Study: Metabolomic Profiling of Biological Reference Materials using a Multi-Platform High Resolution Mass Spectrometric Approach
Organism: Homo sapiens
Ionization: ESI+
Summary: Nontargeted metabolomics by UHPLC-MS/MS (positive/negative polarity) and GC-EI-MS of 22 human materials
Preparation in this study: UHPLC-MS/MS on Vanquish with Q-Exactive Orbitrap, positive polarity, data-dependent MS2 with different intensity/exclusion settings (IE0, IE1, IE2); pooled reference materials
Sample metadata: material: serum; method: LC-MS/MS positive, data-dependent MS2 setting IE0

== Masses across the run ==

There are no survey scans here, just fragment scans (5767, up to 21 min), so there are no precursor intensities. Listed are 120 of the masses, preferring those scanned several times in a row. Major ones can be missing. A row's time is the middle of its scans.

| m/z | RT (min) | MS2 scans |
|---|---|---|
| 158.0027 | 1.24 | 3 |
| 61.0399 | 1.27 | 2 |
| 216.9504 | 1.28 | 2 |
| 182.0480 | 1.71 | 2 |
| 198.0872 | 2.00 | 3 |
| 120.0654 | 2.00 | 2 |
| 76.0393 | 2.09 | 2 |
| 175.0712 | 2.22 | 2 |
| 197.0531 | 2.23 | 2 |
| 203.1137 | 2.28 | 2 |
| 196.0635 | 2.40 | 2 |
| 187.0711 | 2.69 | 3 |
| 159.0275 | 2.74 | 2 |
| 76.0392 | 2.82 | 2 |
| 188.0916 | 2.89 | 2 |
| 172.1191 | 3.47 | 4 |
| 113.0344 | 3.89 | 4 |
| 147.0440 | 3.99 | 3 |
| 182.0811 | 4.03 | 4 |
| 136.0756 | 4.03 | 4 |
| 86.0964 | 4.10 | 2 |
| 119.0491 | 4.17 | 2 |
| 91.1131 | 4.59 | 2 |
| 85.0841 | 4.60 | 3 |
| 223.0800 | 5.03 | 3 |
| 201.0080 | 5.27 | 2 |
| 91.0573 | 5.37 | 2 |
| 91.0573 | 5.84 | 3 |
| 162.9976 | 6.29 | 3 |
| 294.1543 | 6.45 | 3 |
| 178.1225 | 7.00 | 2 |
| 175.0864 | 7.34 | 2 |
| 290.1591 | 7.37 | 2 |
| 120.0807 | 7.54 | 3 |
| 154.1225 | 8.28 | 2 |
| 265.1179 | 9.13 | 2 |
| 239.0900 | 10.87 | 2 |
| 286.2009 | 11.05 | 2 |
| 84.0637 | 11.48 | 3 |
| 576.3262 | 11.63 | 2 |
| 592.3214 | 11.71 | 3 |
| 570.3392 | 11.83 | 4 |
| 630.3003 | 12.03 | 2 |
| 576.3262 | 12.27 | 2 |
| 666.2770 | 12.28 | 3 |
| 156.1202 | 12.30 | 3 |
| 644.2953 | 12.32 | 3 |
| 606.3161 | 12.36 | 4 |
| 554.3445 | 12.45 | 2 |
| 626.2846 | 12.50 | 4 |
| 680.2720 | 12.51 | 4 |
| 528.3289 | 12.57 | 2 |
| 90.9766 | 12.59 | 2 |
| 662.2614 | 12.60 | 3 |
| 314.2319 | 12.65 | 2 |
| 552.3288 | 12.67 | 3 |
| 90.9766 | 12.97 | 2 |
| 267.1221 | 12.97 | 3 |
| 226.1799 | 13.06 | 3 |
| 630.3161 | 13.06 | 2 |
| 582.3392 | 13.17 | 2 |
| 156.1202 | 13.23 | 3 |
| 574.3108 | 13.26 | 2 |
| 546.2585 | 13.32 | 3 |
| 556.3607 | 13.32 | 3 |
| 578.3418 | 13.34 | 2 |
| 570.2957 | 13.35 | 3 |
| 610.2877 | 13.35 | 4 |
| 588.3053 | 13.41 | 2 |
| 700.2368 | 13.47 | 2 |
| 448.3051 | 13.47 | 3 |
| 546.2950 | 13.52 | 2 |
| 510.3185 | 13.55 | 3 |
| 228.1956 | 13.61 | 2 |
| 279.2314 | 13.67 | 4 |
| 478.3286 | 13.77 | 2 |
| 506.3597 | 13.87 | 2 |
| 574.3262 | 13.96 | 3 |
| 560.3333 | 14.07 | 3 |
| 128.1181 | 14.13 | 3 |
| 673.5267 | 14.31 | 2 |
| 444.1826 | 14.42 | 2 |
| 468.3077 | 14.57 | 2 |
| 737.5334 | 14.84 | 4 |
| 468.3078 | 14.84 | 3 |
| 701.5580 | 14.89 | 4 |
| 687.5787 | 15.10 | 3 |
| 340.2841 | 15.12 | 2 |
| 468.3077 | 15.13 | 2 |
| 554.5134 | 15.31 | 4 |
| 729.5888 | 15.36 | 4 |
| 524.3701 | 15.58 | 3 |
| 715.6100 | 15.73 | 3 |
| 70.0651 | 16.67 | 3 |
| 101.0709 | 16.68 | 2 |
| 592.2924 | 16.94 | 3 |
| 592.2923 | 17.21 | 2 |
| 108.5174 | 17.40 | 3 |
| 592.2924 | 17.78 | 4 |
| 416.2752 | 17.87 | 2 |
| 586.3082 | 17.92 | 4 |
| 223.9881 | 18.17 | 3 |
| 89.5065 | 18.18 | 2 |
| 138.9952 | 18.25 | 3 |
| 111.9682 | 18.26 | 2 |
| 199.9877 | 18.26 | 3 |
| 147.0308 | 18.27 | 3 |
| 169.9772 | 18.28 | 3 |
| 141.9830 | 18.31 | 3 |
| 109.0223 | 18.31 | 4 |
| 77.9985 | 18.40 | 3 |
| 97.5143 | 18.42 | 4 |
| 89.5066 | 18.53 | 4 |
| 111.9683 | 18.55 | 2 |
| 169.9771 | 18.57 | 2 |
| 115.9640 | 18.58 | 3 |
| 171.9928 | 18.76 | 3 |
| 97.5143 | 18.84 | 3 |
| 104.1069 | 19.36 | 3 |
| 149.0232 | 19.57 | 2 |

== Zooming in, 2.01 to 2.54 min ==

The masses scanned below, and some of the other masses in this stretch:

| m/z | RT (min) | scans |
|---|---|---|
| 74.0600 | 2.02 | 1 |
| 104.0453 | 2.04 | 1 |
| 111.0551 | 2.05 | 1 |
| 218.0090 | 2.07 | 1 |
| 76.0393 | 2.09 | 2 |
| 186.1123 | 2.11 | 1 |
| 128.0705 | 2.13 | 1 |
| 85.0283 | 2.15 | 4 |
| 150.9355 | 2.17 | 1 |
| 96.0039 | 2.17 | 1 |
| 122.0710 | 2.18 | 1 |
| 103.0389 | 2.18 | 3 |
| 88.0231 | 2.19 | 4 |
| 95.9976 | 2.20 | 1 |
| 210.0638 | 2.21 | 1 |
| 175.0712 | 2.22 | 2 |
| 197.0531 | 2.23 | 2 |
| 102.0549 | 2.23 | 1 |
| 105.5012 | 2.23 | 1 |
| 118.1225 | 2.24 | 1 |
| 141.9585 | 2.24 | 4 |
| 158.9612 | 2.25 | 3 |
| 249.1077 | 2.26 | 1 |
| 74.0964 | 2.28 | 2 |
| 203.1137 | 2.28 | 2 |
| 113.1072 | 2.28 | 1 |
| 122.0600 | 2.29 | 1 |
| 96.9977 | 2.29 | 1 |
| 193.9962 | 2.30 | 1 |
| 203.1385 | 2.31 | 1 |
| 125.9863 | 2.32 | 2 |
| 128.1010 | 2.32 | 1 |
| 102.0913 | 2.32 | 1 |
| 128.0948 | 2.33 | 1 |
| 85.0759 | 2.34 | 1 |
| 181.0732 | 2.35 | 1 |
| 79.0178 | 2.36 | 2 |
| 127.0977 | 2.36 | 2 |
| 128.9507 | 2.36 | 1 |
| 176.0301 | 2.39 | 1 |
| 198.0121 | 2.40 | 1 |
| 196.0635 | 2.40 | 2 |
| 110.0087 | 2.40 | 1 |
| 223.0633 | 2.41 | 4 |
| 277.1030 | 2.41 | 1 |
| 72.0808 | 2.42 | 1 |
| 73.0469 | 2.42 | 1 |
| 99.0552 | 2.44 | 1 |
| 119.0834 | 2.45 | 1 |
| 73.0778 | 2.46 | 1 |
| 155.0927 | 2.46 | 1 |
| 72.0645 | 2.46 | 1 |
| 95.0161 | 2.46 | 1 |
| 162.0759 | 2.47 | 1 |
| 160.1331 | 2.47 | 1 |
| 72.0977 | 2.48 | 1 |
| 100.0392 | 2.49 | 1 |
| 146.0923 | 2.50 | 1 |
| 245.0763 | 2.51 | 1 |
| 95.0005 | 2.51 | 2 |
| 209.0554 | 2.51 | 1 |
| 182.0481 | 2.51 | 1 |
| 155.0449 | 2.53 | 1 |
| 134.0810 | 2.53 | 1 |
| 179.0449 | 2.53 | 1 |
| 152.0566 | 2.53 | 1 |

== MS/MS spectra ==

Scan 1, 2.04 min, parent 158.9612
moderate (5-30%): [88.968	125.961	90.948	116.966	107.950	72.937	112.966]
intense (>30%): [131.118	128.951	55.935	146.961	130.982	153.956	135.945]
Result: Likely inorganic or metal-containing ion. Confidence 0.80.

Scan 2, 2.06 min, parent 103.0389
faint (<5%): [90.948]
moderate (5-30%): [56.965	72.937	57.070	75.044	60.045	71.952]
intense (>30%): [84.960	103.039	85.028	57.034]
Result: Ion C4H7O3+, likely [M+H]+ of C4H6O3; structure open.

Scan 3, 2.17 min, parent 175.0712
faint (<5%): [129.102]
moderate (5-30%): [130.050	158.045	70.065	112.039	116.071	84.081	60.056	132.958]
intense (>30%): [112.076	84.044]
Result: The ion is C6H11N2O4+.

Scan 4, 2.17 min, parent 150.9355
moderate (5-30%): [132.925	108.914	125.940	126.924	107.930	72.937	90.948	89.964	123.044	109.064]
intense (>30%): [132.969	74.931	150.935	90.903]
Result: Likely inorganic or metal-containing ion. Confidence 0.80.

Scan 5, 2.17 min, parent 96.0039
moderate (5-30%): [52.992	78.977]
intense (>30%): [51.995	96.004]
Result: Tentatively chlorourea, NC(=O)NCl (CH3ClN2O, [M+H]+). What was isolated is the M+1 isotope of that ion. Confidence 0.61.

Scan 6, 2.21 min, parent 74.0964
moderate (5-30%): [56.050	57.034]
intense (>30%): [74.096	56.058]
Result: Tentative composition C4H12N+. May be an in-source fragment.

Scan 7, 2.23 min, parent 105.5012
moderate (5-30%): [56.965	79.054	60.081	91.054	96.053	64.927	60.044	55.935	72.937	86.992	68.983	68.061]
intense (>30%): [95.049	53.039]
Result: Not annotated.

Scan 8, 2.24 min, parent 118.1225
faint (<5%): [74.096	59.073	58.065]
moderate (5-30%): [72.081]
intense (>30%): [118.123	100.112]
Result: [M+H]+ of C6H15NO, probably N,N-Diethylethanolamine, CCN(CC)CCO. Confidence 0.73.
Peaks: 58.065 C3H8N+ (C3H8O lost); 72.081 C4H10N+ (C2H6O lost); 74.096 C4H12N+ (C2H4O lost); 100.112 C6H14N+ (H2O lost); 118.123 C6H16NO+ (precursor)
Structure candidates for C6H15NO [M+H]+, most likely first: N,N-Diethylethanolamine, CCN(CC)CCO: 0.73; something else: 0.27

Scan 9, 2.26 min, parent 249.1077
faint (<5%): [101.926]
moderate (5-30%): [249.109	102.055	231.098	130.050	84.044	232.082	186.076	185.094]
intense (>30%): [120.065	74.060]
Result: [M+H]+ of C9H16N2O6, probably gamma-glutamylthreonine, CC(O)C(NC(=O)CCC(N)C(=O)O)C(=O)O. Confidence 0.77. Likely class: Carboxylic acids and derivatives.
Peaks: 74.060 C3H8NO+; 84.044 C4H6NO+; 102.055 C4H8NO2+ (piece *CCC(N)C(=O)O); 120.065 C4H10NO3+ (piece *NC(C(=O)O)C(C)O); 130.050 C5H8NO3+ (piece *C(=O)CCC(N)C(=O)O); 186.076 C8H12NO4+ (CH5NO2 lost); 231.098 C9H15N2O5+ (H2O lost); 232.082 C9H14NO6+ (NH3 lost); 249.109 C9H17N2O6+ (precursor)
Structure candidates for C9H16N2O6 [M+H]+, most likely first: gamma-glutamylthreonine, CC(O)C(NC(=O)CCC(N)C(=O)O)C(=O)O: 0.77; something else: 0.23

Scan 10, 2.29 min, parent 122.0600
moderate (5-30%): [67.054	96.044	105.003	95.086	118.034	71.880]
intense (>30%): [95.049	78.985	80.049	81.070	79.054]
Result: Tentatively Benzamide, NC(=O)c1ccccc1 (C7H7NO, [M+H]+). Confidence 0.55.
Peaks: 67.054 C5H7+ (C2HNO lost); 79.054 C6H7+ (HNCO lost); 80.049 C5H6N+ (C2H2O lost); 95.049 C6H7O+ (HCN lost); 96.044 C5H6NO+ (C2H2 lost)
Structure candidates for C7H7NO [M+H]+, most likely first: Benzamide, NC(=O)c1ccccc1: 0.55; 8-oxa-5-azatricyclo[5.1.1.01,5]nona-2,6-diene, C1=CC23CC(=CN2C1)O3: 0.05; something else: 0.40

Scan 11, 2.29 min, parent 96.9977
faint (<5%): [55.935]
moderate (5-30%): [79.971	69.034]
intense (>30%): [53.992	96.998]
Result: Losses from the precursor: HNCO to 53.992.

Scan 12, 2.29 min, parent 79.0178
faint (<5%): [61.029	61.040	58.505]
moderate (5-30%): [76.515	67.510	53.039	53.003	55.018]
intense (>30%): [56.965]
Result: The ion is C5H3O+. This ion alone may not settle the call. Some main peaks are unassigned, so the spectrum may be mixed.

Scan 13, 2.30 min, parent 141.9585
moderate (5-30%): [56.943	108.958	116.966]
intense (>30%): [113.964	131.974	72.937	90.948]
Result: Likely inorganic or metal-containing ion. Confidence 0.80.

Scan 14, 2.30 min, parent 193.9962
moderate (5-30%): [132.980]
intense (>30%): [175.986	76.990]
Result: Losses from the precursor: H2O to 175.986. Formula candidates: C4H5ClN3O4+, score 0.65. If right, neutral C4H4ClN3O4, [M+H]+. Assuming C4H5ClN3O4+: assigned product ions: 175.986 C4H3ClN3O3+, 132.980 C3H2ClN2O2+.

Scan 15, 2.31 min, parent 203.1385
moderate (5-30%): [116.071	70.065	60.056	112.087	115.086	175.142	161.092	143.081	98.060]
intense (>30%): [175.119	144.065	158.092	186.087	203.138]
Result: The ion is C9H19N2O3+. This scan alone may not settle the call.

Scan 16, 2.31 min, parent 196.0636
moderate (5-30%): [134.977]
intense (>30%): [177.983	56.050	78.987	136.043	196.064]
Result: Tentative composition C6H14NO4S+. This scan alone may not settle the call.

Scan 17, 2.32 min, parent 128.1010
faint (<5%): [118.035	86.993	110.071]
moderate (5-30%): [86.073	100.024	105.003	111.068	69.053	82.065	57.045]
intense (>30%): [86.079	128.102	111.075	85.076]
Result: The ion is C5H11N4+. What was isolated is the M+1 isotope of that ion.

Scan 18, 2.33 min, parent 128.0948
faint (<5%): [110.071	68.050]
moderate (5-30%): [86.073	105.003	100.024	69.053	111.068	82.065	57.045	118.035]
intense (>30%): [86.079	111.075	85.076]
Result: Fragments with one fitting formula: 85.076 C4H9N2+, 82.065 C5H8N+, 57.045 C2H5N2+.

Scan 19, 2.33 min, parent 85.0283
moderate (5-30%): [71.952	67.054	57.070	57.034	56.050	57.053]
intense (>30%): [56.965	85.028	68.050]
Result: Ion C4H5O2+, likely [M+H]+ of C4H4O2; structure open.

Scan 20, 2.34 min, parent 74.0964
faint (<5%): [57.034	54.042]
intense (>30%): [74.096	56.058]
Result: The ion is C4H12N+.

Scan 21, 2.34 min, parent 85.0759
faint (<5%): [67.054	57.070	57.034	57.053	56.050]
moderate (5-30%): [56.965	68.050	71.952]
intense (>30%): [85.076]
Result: Tentative composition C4H9N2+.

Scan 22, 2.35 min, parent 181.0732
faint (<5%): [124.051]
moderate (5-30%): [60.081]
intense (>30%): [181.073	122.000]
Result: [M]+ of C6H14ClN2O2, probably 2-(chlorocarbamoyloxy)ethyl-trimethylazanium, C[N+](C)(C)CCOC(=O)NCl. Confidence 0.75. Likely class: Organonitrogen compounds.
Peaks: 60.081 C3H10N+ protonated trimethylamine; 122.000 C3H5ClNO2+ (C3H9N lost); 181.073 C6H14ClN2O2+ (precursor)
Structure candidates for C6H14ClN2O2 [M]+, most likely first: 2-(chlorocarbamoyloxy)ethyl-trimethylazanium, C[N+](C)(C)CCOC(=O)NCl: 0.75; something else: 0.25

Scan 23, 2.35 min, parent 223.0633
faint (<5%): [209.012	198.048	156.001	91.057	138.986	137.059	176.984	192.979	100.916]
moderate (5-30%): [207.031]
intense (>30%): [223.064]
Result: Likely siloxane background ion. Confidence 0.95.

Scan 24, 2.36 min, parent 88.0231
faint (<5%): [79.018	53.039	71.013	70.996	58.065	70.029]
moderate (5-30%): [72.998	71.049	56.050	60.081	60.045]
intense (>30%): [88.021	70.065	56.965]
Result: Fragments with one fitting formula: 56.050 C3H6N+.

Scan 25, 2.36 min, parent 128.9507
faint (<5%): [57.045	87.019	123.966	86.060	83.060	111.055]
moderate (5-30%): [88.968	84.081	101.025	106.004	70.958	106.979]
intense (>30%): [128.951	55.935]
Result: Likely inorganic or metal-containing ion. Confidence 0.80.

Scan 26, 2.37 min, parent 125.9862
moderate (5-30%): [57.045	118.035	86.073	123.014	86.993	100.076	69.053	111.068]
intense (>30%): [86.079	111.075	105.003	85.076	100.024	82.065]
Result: No confident match or formula.

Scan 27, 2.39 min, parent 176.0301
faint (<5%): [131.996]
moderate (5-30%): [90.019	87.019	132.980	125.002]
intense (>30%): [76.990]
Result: Tentative composition C4H6N3O5+. This scan alone may not settle the call. Some main peaks are unassigned, so the spectrum may be mixed.

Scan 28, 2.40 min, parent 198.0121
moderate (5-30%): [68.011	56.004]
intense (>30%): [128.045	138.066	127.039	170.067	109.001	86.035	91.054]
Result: Tentative composition C4H5N3NaO5+. This ion alone may not settle the call.

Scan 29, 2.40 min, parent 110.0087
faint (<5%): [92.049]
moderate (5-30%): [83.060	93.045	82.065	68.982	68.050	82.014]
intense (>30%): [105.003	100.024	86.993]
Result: Likely magnesium adduct ion: MgC3H4NO2+. Confidence 0.80.

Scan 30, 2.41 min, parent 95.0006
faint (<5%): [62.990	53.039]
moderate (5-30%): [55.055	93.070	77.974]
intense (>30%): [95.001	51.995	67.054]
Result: Tentatively chlorourea, NC(=O)NCl (CH3ClN2O, [M+H]+). Confidence 0.65. Likely class: Carboxylic acids and derivatives.
Peaks: 77.974 CHClNO+ (NH3 lost); 95.001 CH4ClN2O+ (precursor)
Structure candidates for CH3ClN2O [M+H]+, most likely first: chlorourea, NC(=O)NCl: 0.65; something else: 0.35

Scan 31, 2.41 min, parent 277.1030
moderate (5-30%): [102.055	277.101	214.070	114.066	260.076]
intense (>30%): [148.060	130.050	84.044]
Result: [M+H]+ of C10H16N2O7, probably .gamma.-Glutamyl-L-glutamic Acid, NC(CCC(=O)NC(CCC(=O)O)C(=O)O)C(=O)O. Confidence 0.81. Likely class: Carboxylic acids and derivatives.
Peaks: 84.044 C4H6NO+; 102.055 C4H8NO2+ (piece *CCC(N)C(=O)O); 130.050 C5H8NO3+ (piece *C(=O)CCC(N)C(=O)O); 148.060 C5H10NO4+ (piece *NC(CCC(=O)O)C(=O)O); 214.070 C9H12NO5+ (CH5NO2 lost); 260.076 C10H14NO7+ (NH3 lost); 277.101 C10H17N2O7+ (precursor)
Structure candidates for C10H16N2O7 [M+H]+, most likely first: .gamma.-Glutamyl-L-glutamic Acid, NC(CCC(=O)NC(CCC(=O)O)C(=O)O)C(=O)O: 0.81; Glu-glu, NC(CCC(=O)O)C(=O)NC(CCC(=O)O)C(=O)O: 0.05; something else: 0.14

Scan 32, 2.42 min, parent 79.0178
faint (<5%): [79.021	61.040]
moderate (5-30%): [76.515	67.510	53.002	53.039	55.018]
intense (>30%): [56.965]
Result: The ion is C5H3O+. May be an in-source fragment. Some main peaks are unassigned, so the spectrum may be mixed.

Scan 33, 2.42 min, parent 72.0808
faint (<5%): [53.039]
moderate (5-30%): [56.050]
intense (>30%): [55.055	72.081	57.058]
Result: The ion is C4H10N+. Confidence 1.00.
Peaks: 55.055 C4H7+ (NH3 lost); 56.050 C3H6N+ (CH4 lost); 72.081 C4H10N+ (precursor)

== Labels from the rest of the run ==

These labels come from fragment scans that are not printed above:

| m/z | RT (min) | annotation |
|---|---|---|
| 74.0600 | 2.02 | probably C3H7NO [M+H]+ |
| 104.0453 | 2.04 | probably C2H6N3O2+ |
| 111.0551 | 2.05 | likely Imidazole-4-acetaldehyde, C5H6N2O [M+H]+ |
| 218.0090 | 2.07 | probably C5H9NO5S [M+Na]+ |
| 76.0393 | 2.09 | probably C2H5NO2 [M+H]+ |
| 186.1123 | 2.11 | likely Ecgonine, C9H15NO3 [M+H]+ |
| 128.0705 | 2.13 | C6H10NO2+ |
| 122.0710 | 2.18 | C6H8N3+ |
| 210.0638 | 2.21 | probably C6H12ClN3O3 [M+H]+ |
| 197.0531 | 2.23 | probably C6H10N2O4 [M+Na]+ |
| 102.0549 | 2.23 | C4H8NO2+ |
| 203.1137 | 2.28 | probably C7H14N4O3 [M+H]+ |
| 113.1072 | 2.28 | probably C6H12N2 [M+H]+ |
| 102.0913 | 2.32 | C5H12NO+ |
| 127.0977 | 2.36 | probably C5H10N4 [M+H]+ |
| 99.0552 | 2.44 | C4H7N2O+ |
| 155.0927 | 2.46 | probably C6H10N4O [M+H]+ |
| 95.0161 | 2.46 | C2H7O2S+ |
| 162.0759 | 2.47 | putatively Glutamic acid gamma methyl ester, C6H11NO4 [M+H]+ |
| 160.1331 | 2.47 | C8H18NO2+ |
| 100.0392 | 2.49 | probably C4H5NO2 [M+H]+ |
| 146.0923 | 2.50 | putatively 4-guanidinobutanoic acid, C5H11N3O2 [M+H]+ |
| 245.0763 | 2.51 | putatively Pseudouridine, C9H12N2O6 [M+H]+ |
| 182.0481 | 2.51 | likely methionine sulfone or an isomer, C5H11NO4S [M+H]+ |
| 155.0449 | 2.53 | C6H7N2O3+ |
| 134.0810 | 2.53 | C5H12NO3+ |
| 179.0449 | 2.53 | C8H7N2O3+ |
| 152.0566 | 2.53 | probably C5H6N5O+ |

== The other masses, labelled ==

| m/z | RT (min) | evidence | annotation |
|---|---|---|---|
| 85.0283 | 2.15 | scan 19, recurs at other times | probably C4H4O2 [M+H]+ (perhaps background, or a peak's tail) |
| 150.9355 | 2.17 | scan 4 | probably an inorganic or metal-containing ion |
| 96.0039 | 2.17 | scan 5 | perhaps an isotope peak of CH4ClN2O+ |
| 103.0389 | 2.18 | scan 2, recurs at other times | probably C4H6O3 [M+H]+ (perhaps background, or a peak's tail) |
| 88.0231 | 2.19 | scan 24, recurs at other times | no label (perhaps background, or a peak's tail) |
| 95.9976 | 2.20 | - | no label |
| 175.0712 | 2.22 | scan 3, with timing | probably [M+H]+ of the molecule that gives 197.0531 (C6H10N2O4) |
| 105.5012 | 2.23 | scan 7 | no label |
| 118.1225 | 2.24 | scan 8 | likely N,N-Diethylethanolamine, C6H15NO [M+H]+, usually a lab contaminant |
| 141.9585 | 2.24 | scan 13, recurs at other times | probably an inorganic or metal-containing ion (perhaps background, or a peak's tail) |
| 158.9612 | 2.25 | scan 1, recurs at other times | probably an inorganic or metal-containing ion (perhaps background, or a peak's tail) |
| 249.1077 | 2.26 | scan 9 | likely gamma-glutamylthreonine, C9H16N2O6 [M+H]+ |
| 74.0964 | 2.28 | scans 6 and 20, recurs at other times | tentatively C4H12N+ (perhaps background, or a peak's tail) |
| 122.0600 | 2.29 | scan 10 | tentatively Benzamide, C7H7NO [M+H]+ |
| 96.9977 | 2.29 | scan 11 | no label |
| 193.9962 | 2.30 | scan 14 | no label |
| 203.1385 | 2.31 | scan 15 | probably C9H19N2O3+ |
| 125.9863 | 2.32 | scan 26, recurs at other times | no label (perhaps background, or a peak's tail) |
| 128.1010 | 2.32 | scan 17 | perhaps an isotope peak of C5H11N4+ |
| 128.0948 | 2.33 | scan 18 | no label |
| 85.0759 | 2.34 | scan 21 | tentatively C4H9N2+ |
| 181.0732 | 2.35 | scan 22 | likely 2-(chlorocarbamoyloxy)ethyl-trimethylazanium, C6H14ClN2O2 [M]+ |
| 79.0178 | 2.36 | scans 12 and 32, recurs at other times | probably C5H3O+ (the spectrum may be mixed) (perhaps background, or a peak's tail) |
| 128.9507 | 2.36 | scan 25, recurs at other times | probably an inorganic or metal-containing ion (perhaps background, or a peak's tail) |
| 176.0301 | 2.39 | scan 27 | tentatively C4H6N3O5+ (the spectrum may be mixed) |
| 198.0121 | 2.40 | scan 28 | tentatively C4H5N3NaO5+ |
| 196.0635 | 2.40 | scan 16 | tentatively C6H14NO4S+ |
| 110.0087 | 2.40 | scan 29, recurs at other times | probably a magnesium adduct ion (perhaps background, or a peak's tail) |
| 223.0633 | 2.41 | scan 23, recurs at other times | probably a siloxane background ion (perhaps background, or a peak's tail) |
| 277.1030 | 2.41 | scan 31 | likely .gamma.-Glutamyl-L-glutamic Acid, C10H16N2O7 [M+H]+ |
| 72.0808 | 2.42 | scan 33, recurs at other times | C4H10N+ (perhaps background, or a peak's tail) |
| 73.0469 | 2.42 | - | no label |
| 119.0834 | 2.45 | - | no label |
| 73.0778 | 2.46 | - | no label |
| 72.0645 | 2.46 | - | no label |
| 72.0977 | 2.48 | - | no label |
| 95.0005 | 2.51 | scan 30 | tentatively chlorourea, CH3ClN2O [M+H]+ |
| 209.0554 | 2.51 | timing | probably [M+H-2H2O]+ of the molecule that gives 245.0763 (putatively Pseudouridine) |

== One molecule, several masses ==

- At 2.23 min, 2 masses probably come from one molecule, C6H10N2O4: 197.0531 [M+Na]+ and 175.0712 [M+H]+.
- At 2.51 min, 2 masses probably come from one molecule, putatively Pseudouridine (C9H12N2O6): 245.0763 [M+H]+ and 209.0554 [M+H-2H2O]+.